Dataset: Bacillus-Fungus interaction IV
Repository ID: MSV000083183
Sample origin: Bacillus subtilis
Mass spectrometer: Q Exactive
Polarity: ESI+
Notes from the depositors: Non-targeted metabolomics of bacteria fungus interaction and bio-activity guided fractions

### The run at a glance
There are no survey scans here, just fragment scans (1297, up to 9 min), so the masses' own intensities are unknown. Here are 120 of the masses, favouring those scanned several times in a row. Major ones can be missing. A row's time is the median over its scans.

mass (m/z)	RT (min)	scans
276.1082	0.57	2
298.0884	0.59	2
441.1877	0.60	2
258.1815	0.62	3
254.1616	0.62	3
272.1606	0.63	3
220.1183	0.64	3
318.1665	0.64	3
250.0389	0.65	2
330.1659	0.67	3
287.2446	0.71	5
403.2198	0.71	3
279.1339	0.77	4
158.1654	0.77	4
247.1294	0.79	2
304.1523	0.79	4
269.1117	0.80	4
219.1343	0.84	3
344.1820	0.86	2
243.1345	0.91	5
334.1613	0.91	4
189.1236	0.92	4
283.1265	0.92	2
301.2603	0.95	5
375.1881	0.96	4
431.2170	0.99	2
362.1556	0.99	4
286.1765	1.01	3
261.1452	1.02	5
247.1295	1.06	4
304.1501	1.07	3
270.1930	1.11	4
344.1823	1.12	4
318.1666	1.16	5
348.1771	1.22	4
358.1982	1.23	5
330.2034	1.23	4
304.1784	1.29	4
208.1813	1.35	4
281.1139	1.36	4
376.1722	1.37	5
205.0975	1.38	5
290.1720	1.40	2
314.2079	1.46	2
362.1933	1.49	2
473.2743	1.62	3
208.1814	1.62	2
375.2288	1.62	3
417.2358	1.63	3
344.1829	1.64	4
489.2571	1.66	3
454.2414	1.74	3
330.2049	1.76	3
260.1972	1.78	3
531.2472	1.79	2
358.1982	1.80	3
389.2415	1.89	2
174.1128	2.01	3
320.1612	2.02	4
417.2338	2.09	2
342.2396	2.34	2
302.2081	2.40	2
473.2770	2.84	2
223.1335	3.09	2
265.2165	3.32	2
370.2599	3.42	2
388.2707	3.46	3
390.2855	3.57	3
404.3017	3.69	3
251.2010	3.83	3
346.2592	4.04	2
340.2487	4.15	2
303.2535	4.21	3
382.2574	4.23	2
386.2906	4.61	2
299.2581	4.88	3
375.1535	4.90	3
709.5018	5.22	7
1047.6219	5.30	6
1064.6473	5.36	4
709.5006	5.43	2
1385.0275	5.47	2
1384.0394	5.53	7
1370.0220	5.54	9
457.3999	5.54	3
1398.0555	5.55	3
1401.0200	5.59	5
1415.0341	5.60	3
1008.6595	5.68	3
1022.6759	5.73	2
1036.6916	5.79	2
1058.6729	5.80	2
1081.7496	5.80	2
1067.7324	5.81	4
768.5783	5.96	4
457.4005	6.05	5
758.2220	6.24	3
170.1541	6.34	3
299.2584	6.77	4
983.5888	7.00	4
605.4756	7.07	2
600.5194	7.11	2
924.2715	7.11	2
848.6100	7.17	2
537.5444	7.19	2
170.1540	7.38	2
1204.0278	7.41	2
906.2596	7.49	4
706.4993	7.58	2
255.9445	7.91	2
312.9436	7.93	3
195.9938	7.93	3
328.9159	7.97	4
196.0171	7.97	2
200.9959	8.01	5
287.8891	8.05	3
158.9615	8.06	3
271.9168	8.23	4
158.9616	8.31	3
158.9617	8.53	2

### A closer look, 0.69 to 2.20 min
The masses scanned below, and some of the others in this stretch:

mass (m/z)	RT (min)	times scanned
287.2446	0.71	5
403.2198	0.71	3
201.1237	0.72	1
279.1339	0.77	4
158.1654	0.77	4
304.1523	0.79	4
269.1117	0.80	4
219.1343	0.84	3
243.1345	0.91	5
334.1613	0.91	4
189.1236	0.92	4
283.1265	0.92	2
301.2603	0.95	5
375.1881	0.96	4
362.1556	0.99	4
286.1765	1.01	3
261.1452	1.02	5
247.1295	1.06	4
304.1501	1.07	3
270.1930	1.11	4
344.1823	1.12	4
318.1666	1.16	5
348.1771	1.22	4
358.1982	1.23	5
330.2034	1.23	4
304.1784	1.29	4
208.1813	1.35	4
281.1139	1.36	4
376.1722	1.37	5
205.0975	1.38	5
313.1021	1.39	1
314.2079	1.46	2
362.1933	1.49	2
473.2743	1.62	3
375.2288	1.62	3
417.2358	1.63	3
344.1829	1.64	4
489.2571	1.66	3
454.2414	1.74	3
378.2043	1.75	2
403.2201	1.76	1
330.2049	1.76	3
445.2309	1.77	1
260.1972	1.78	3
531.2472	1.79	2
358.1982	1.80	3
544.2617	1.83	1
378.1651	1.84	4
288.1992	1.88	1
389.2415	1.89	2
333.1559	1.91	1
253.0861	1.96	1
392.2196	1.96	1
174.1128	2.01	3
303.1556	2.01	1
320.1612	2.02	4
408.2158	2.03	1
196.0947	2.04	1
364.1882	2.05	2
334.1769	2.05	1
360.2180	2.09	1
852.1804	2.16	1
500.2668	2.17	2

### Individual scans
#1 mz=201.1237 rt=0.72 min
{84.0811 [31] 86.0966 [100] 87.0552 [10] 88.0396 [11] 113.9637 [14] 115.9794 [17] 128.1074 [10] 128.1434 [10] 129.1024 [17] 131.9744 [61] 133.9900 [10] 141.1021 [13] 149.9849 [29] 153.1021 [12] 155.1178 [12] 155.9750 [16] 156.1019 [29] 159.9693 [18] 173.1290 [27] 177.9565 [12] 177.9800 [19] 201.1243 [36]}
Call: Tentative composition C9H17N2O3+. Possibly formed in the source. (p = 0.69).
Annotated peaks: 201.1243 C9H17N2O3+ (precursor) | 173.1290 C8H17N2O2+ (CO lost) | 156.1019 C8H14NO2+ (CH3NO lost) | 155.1178 C8H15N2O+ (CH2O2 lost) | 153.1021 C8H13N2O+ (CH4O2 lost) | 141.1021 C7H13N2O+ (C2H4O2 lost) | 129.1024 C6H13N2O+ (C3H4O2 lost) | 128.1074 C7H14NO+ (C2H3NO2 lost) | 88.0396 C3H6NO2+ | 87.0552 C3H7N2O+ | 86.0966 C5H12N+ | 84.0811 C5H10N+

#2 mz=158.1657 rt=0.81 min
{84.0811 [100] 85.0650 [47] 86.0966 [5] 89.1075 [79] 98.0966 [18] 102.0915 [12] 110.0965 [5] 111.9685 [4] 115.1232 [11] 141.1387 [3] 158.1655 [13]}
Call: Likely formula C8H19N3 ([M+H]+, ion C8H20N3+). (p = 0.86).
Annotated peaks: 158.1655 C8H20N3+ (precursor) | 115.1232 C6H15N2+ (C2H5N lost) | 98.0966 C6H12N+ (C2H8N2 lost) | 89.1075 C4H13N2+ (C4H7N lost) | 86.0966 C5H12N+ (C3H8N2 lost) | 84.0811 C5H10N+ (C3H10N2 lost)

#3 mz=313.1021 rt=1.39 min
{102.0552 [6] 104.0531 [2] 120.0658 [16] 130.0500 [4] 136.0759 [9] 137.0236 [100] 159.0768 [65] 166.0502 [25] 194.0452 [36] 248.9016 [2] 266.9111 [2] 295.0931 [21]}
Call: [M+H]+ of C13H16N2O7; a weak lead is CC(O)C(NC(=O)CNC(=O)c1cccc(O)c1O)C(=O)O or something close to it. (p = 0.60). Class: Carboxylic acids and derivatives.
Annotated peaks: 295.0931 C13H15N2O6+ (H2O lost) | 194.0452 C9H8NO4+ | 166.0502 C8H8NO3+ | 159.0768 C6H11N2O3+ | 137.0236 C7H5O3+ | 136.0759 C8H10NO+ | 120.0658 C4H10NO3+ | 102.0552 C4H8NO2+

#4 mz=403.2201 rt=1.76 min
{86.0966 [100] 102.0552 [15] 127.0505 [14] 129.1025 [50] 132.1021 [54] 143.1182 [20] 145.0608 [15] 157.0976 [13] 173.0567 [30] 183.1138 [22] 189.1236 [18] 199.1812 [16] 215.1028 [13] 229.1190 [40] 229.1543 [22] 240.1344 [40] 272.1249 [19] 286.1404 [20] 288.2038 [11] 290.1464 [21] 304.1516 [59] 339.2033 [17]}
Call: Likely formula C17H30N4O7 ([M+H]+, ion C17H31N4O7+). (p = 0.78). Class: Polypeptides.
Annotated peaks: 339.2033 C16H27N4O4+ (CH2O2 + H2O lost) | 304.1516 C12H22N3O6+ (C5H9NO lost) | 286.1404 C12H20N3O5+ | 272.1249 C11H18N3O5+ | 240.1344 C11H18N3O3+ | 229.1543 C11H21N2O3+ | 229.1190 C10H17N2O4+ | 215.1028 C9H15N2O4+ | 199.1812 C11H23N2O+ | 189.1236 C8H17N2O3+ | 183.1138 C9H15N2O2+ | 173.0567 C6H9N2O4+ | 157.0976 C7H13N2O2+ | 145.0608 C5H9N2O3+ | 143.1182 C7H15N2O+ | 132.1021 C6H14NO2+ | 129.1025 C6H13N2O+ | 127.0505 C5H7N2O2+ | 102.0552 C4H8NO2+ | 86.0966 C5H12N+

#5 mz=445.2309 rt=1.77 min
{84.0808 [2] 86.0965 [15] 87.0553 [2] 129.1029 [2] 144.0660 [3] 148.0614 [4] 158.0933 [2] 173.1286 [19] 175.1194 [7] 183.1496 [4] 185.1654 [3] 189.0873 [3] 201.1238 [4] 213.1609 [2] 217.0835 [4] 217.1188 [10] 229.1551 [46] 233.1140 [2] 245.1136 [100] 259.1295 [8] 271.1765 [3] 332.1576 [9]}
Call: By mass alone: 173.1286 C8H17N2O2+, 86.0965 C5H12N+.

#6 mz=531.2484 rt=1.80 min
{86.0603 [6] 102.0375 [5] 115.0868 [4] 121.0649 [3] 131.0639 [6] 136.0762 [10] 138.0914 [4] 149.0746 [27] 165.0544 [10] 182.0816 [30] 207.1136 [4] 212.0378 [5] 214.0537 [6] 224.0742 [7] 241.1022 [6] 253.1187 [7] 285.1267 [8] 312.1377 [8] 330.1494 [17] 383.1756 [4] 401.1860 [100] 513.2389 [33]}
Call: Likely formula C23H38N4O8S ([M+H]+, ion C23H39N4O8S+). (p = 0.78).
Annotated peaks: 513.2389 C23H37N4O7S+ (H2O lost) | 401.1860 C17H29N4O5S+ | 383.1756 C17H27N4O4S+ | 330.1494 C14H24N3O4S+ | 312.1377 C14H22N3O3S+ | 253.1187 C12H17N2O4+ | 241.1022 C19H13+ | 224.0742 C11H14NO2S+ | 214.0537 C9H12NO3S+ | 212.0378 C9H10NO3S+ | 207.1136 C11H15N2O2+ | 182.0816 C9H12NO3+ | 165.0544 C9H9O3+ | 149.0746 C5H13N2OS+ | 136.0762 C8H10NO+ | 131.0639 C5H11N2S+ | 115.0868 C5H11N2O+ | 102.0375 C4H8NS+ | 86.0603 C4H8NO+

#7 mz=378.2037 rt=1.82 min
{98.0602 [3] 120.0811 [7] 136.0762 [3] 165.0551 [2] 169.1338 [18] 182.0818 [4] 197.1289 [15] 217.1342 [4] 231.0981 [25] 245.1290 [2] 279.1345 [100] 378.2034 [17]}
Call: [M+H]+ of C19H27N3O5; a weak lead is Val-Pro-Tyr, CC(C)C(N)C(=O)N1CCCC1C(=O)NC(Cc1ccc(O)cc1)C(=O)O or something close to it. (p = 0.67). Class: Carboxylic acids and derivatives.
Annotated peaks: 378.2034 C19H28N3O5+ (precursor) | 279.1345 C14H19N2O4+ (C5H9NO lost) | 231.0981 C9H15N2O5+ | 217.1342 C13H17N2O+ | 197.1289 C10H17N2O2+ | 182.0818 C9H12NO3+ | 169.1338 C9H17N2O+ | 120.0811 C8H10N+

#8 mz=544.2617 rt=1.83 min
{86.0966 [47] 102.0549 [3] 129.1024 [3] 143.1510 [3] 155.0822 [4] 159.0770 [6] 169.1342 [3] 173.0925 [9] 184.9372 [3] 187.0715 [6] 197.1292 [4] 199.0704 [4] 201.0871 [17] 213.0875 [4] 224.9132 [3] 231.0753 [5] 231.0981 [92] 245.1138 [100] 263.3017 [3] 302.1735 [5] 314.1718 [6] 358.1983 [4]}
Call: Likely formula C23H37N5O10 ([M+H]+, ion C23H38N5O10+). (p = 0.73).
Annotated peaks: 358.1983 C16H28N3O6+ | 314.1718 C14H24N3O5+ | 245.1138 C10H17N2O5+ | 231.0981 C9H15N2O5+ | 201.0871 C8H13N2O4+ | 197.1292 C10H17N2O2+ | 187.0715 C7H11N2O4+ | 173.0925 C7H13N2O3+ | 159.0770 C6H11N2O3+ | 155.0822 C7H11N2O2+ | 86.0966 C5H12N+

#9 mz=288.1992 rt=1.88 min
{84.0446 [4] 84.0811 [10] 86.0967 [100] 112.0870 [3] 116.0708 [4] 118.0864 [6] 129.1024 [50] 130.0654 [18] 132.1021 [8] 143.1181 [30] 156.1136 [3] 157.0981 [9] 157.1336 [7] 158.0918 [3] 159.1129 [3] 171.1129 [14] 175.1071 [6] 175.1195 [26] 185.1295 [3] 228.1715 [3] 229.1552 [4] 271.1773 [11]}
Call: By mass alone: 132.1021 C6H14NO2+, 118.0864 C5H12NO2+, 86.0967 C5H12N+, 84.0811 C5H10N+.

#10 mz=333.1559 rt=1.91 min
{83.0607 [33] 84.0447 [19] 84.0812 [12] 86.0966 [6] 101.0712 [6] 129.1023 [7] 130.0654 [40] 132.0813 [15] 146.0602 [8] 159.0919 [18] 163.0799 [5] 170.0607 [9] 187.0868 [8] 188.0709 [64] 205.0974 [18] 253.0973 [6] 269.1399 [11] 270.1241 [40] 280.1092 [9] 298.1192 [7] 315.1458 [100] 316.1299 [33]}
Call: [M+H]+ of C16H20N4O4; a weak lead is Glutaminyl-tryptophan, NC(=O)CCC(N)C(=O)NC(Cc1c[nH]c2ccccc12)C(=O)O or something close to it. (p = 0.65). Class: Carboxylic acids and derivatives.
Annotated peaks: 316.1299 C16H18N3O4+ (NH3 lost) | 315.1458 C16H19N4O3+ (H2O lost) | 298.1192 C16H16N3O3+ (H2O + NH3 lost) | 280.1092 C16H14N3O2+ (2 H2O + NH3 lost) | 270.1241 C15H16N3O2+ (CH5NO2 lost) | 269.1399 C15H17N4O+ (CH2O2 + H2O lost) | 253.0973 C15H13N2O2+ | 205.0974 C11H13N2O2+ | 188.0709 C11H10NO2+ | 187.0868 C11H11N2O+ | 170.0607 C11H8NO+ | 159.0919 C10H11N2+ | 146.0602 C9H8NO+ | 132.0813 C9H10N+ | 130.0654 C9H8N+ | 129.1023 C6H13N2O+ | 101.0712 C4H9N2O+ | 86.0966 C5H12N+ | 84.0812 C5H10N+ | 84.0447 C4H6NO+ | 83.0607 C4H7N2+

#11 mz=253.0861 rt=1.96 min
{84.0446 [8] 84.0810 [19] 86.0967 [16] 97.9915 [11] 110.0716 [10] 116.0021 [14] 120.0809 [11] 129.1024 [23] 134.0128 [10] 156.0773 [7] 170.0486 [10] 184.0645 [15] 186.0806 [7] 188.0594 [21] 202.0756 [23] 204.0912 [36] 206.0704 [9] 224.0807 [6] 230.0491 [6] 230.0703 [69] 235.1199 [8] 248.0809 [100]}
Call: Likely calcium adduct ion: CaC10H17N2O3+. (p = 0.66)

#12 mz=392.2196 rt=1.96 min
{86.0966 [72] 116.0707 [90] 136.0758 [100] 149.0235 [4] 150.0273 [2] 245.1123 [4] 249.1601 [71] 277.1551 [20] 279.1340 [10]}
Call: Likely formula C20H29N3O5 ([M+H]+, ion C20H30N3O5+). (p = 0.97). Class: Carboxylic acids and derivatives.
Ranked candidates for C20H29N3O5 [M+H]+: Leu-Tyr-Pro, CC(C)CC(N)C(=O)NC(Cc1ccc(O)cc1)C(=O)N1CCCC1C(=O)O (0.20) | Ile-Tyr-Pro, CCC(C)C(N)C(=O)NC(Cc1ccc(O)cc1)C(=O)N1CCCC1C(=O)O (0.11) | something else (0.69)
Annotated peaks: 279.1340 C14H19N2O4+ | 277.1551 C15H21N2O3+ | 249.1601 C14H21N2O2+ | 149.0235 C8H5O3+ | 136.0758 C8H10NO+ | 116.0707 C5H10NO2+ | 86.0966 C5H12N+

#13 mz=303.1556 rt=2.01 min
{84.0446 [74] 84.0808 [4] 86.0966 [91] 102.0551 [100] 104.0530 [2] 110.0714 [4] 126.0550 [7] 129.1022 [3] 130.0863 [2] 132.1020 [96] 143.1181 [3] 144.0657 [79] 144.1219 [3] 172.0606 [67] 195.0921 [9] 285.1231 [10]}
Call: Likely formula C13H22N2O6 ([M+H]+, ion C13H23N2O6+). (p = 0.73).
Annotated peaks: 172.0606 C7H10NO4+ | 144.0657 C6H10NO3+ | 132.1020 C6H14NO2+ | 126.0550 C6H8NO2+ | 102.0551 C4H8NO2+ | 86.0966 C5H12N+ | 84.0446 C4H6NO+

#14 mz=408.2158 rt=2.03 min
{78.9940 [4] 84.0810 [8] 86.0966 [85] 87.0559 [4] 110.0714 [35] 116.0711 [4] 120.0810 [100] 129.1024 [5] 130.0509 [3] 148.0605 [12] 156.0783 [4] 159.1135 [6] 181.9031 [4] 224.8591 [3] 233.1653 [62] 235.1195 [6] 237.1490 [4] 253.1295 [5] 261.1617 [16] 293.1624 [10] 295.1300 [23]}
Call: By mass alone: 159.1135 C7H15N2O2+, 120.0810 C8H10N+, 110.0714 C5H8N3+, 86.0966 C5H12N+, 84.0810 C5H10N+.

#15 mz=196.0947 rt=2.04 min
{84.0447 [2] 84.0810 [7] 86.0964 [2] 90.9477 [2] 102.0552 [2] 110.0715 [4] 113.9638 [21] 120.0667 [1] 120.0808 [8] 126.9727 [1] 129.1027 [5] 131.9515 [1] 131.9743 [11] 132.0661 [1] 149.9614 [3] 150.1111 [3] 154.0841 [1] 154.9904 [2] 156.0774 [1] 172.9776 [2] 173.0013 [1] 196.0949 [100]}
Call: Likely formula C8H15NO3 ([M+Na]+, ion C8H15NNaO3+).

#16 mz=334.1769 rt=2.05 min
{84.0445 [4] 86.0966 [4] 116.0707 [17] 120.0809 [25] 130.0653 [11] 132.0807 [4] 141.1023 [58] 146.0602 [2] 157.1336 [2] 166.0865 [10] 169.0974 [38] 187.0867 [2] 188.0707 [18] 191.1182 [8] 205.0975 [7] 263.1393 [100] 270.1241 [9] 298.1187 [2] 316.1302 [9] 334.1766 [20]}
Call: [M+H]+ of C17H23N3O4; probably Ala-Pro-Phe, CC(N)C(=O)N1CCCC1C(=O)NC(Cc1ccccc1)C(=O)O or a near isomer. (p = 0.73).
Annotated peaks: 334.1766 C17H24N3O4+ (precursor) | 270.1241 C15H16N3O2+ | 263.1393 C14H19N2O3+ (C3H5NO lost) | 205.0975 C11H13N2O2+ | 191.1182 C11H15N2O+ | 188.0707 C11H10NO2+ | 169.0974 C8H13N2O2+ | 166.0865 C9H12NO2+ | 141.1023 C7H13N2O+ | 132.0807 C9H10N+ | 130.0653 C9H8N+ | 120.0809 C8H10N+ | 116.0707 C5H10NO2+

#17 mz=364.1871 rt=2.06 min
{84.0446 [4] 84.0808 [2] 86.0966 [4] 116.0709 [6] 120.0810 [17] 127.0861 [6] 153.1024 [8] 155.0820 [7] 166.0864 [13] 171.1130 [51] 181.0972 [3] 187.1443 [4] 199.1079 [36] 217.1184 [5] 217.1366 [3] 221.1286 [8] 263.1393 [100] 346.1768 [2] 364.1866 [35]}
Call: [M+H]+ of C18H25N3O5; probably Thr-Pro-Phe, CC(O)C(N)C(=O)N1CCCC1C(=O)NC(Cc1ccccc1)C(=O)O or a near isomer. (p = 0.76). Class: Polypeptides.
Annotated peaks: 364.1866 C18H26N3O5+ (precursor) | 263.1393 C14H19N2O3+ | 221.1286 C12H17N2O2+ | 217.1184 C9H17N2O4+ | 199.1079 C9H15N2O3+ | 187.1443 C9H19N2O2+ | 171.1130 C8H15N2O2+ | 166.0864 C9H12NO2+ | 155.0820 C7H11N2O2+ | 153.1024 C8H13N2O+ | 127.0861 C6H11N2O+ | 120.0810 C8H10N+ | 116.0709 C5H10NO2+

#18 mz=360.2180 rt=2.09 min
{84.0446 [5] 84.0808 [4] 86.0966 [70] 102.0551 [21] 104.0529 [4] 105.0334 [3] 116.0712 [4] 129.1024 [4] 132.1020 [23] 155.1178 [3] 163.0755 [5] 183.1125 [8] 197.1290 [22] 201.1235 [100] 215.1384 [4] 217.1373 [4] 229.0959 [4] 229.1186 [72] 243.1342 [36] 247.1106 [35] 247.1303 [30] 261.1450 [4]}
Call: Tentative composition C21H30NO4+. The call may need more than this one scan. Some main peaks are unassigned, so the spectrum may be mixed.

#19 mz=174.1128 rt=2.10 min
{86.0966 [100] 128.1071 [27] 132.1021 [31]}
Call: Comes out with scan 15, and together they fit one molecule, C8H15NO3, as [M+Na]+ there and [M+H]+ here. [M+H]+ of C8H15NO3; a weak lead is N-acetyl-l-leucine, CC(=O)NC(CC(C)C)C(=O)O or something close to it. (p = 0.63). Class: Carboxylic acids and derivatives.
Annotated peaks: 132.1021 C6H14NO2+ (C2H2O lost) | 128.1071 C7H14NO+ (CH2O2 lost) | 86.0966 C5H12N+ (C3H4O3 lost)

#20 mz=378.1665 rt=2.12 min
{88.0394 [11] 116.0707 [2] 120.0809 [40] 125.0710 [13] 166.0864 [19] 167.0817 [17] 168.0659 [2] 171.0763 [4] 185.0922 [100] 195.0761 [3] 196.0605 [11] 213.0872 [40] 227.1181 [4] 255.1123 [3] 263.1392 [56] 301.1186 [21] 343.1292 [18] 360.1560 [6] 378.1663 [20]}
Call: [M+H]+ of C18H23N3O6; a weak lead is Asp-Pro-Phe, NC(CC(=O)O)C(=O)N1CCCC1C(=O)NC(Cc1ccccc1)C(=O)O or something close to it. (p = 0.54). Class: Polypeptides.
Annotated peaks: 378.1663 C18H24N3O6+ (precursor) | 360.1560 C18H22N3O5+ (H2O lost) | 343.1292 C18H19N2O5+ (H2O + NH3 lost) | 301.1186 C16H17N2O4+ (C2H7NO2 lost) | 263.1392 C14H19N2O3+ | 227.1181 C14H15N2O+ | 213.0872 C9H13N2O4+ | 196.0605 C9H10NO4+ | 185.0922 C8H13N2O3+ | 167.0817 C8H11N2O2+ | 166.0864 C9H12NO2+ | 125.0710 C6H9N2O+ | 120.0809 C8H10N+ | 88.0394 C3H6NO2+

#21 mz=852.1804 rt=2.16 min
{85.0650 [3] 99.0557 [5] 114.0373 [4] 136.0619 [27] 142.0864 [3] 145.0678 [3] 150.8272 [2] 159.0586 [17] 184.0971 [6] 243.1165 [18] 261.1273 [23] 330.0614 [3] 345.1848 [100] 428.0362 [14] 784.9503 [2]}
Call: Likely formula C26H44N7O17P3S ([M+H]+, ion C26H45N7O17P3S+). (p = 0.97). Class: Fatty Acyls.
Ranked candidates for C26H44N7O17P3S [M+H]+: isovaleryl-coenzyme A, CC(C)CC(=O)SCCNC(=O)CCNC(=O)C(O)C(C)(C)COP(=O)(O)OP(=O)(O)OCC1OC(n2cnc3c(N)ncnc32)C(O)C1OP(=O)(O)O (0.29) | pentanoyl-CoA, CCCCC(=O)SCCNC(=O)CCNC(=O)C(O)C(C)(C)COP(=O)(O)OP(=O)(O)OCC1OC(n2cnc3c(N)ncnc32)C(O)C1OP(=O)(O)O (0.14) | methylbutanoyl-CoA, CCC(C)C(=O)SCCNC(=O)CCNC(=O)C(O)C(C)(C)COP(=O)(O)OP(=O)(O)OCC1OC(n2cnc3c(N)ncnc32)C(O)C1OP(=O)(O)O (0.11) | Pivalyl-Coenzyme A, CC(C)(C)C(=O)SCCNC(=O)CCNC(=O)C(O)C(C)(C)COP(=O)(O)OP(=O)(O)OCC1OC(n2cnc3c(N)ncnc32)C(O)C1OP(=O)(O)O (0.03) | something else (0.43)
Annotated peaks: 159.0586 C6H11N2OS+ | 136.0619 C5H6N5+ | 114.0373 C5H8NS+ | 99.0557 C4H7N2O+

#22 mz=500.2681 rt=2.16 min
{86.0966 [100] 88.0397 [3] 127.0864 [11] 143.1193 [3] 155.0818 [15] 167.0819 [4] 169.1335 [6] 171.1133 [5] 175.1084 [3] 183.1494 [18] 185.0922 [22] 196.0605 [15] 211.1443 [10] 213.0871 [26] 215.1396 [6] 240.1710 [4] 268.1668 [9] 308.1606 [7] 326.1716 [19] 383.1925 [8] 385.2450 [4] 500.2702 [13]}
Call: By mass alone: 171.1133 C8H15N2O2+, 169.1335 C9H17N2O+, 155.0818 C7H11N2O2+, 127.0864 C6H11N2O+, 86.0966 C5H12N+.

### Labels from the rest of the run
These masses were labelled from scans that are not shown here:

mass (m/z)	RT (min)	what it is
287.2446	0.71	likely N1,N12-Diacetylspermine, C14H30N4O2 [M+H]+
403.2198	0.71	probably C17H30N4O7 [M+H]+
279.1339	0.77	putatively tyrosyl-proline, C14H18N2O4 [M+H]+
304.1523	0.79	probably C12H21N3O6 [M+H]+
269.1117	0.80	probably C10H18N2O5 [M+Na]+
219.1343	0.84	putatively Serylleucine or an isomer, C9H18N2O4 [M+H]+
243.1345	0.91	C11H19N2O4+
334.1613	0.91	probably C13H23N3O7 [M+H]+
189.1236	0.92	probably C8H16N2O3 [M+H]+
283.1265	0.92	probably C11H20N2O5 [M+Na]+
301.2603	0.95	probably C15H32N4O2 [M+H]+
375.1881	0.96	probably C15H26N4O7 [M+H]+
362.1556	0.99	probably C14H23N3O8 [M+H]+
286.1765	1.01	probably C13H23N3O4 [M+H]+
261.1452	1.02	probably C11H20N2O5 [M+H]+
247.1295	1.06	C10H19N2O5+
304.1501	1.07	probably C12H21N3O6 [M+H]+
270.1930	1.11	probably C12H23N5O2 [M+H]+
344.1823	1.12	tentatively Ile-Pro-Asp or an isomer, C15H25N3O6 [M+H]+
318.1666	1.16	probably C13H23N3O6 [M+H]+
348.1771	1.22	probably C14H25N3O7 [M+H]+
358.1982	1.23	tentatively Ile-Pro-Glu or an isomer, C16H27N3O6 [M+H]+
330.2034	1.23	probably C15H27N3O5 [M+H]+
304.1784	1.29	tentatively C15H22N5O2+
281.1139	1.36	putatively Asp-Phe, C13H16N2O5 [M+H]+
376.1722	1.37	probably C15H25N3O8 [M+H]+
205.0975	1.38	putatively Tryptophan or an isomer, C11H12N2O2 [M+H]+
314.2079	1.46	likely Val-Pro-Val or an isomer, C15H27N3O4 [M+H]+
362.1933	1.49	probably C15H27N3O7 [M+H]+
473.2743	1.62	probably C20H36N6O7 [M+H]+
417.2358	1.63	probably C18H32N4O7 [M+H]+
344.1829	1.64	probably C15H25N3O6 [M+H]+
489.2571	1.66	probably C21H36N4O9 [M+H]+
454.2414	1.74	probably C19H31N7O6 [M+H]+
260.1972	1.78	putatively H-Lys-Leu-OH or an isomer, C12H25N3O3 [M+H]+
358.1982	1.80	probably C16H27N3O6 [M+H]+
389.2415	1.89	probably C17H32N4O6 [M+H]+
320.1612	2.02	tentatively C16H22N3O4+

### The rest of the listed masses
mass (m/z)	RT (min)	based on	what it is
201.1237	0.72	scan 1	tentatively C9H17N2O3+
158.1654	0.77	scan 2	probably C8H19N3 [M+H]+
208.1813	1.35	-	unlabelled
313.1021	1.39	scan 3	tentatively CC(O)C(NC(=O)CNC(=O)c1cccc(O)c1O)C(=O)O or an isomer, C13H16N2O7 [M+H]+
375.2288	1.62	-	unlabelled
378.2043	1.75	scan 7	tentatively Val-Pro-Tyr or an isomer, C19H27N3O5 [M+H]+
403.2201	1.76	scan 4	probably C17H30N4O7 [M+H]+
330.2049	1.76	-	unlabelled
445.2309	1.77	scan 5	unlabelled
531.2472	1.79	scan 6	probably C23H38N4O8S [M+H]+
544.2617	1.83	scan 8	probably C23H37N5O10 [M+H]+
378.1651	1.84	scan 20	tentatively Asp-Pro-Phe or an isomer, C18H23N3O6 [M+H]+
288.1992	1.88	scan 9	unlabelled
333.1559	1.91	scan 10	tentatively Glutaminyl-tryptophan or an isomer, C16H20N4O4 [M+H]+
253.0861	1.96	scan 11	probably a calcium adduct ion
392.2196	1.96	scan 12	probably C20H29N3O5 [M+H]+
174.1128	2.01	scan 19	tentatively N-acetyl-l-leucine or an isomer, C8H15NO3 [M+H]+
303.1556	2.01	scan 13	probably C13H22N2O6 [M+H]+
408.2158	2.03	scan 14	unlabelled
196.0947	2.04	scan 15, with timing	probably [M+Na]+ of the molecule that gives 174.1128 (tentatively N-acetyl-l-leucine or an isomer)
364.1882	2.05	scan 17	likely Thr-Pro-Phe or an isomer, C18H25N3O5 [M+H]+
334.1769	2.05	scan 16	likely Ala-Pro-Phe or an isomer, C17H23N3O4 [M+H]+
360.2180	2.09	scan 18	tentatively C21H30NO4+ (the spectrum may be mixed)
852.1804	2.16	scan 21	probably C26H44N7O17P3S [M+H]+
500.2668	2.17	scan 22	unlabelled

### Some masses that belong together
- At 2.01 min, 2 masses probably come from one molecule, tentatively N-acetyl-l-leucine or an isomer (C8H15NO3): 174.1128 [M+H]+ and 196.0947 [M+Na]+.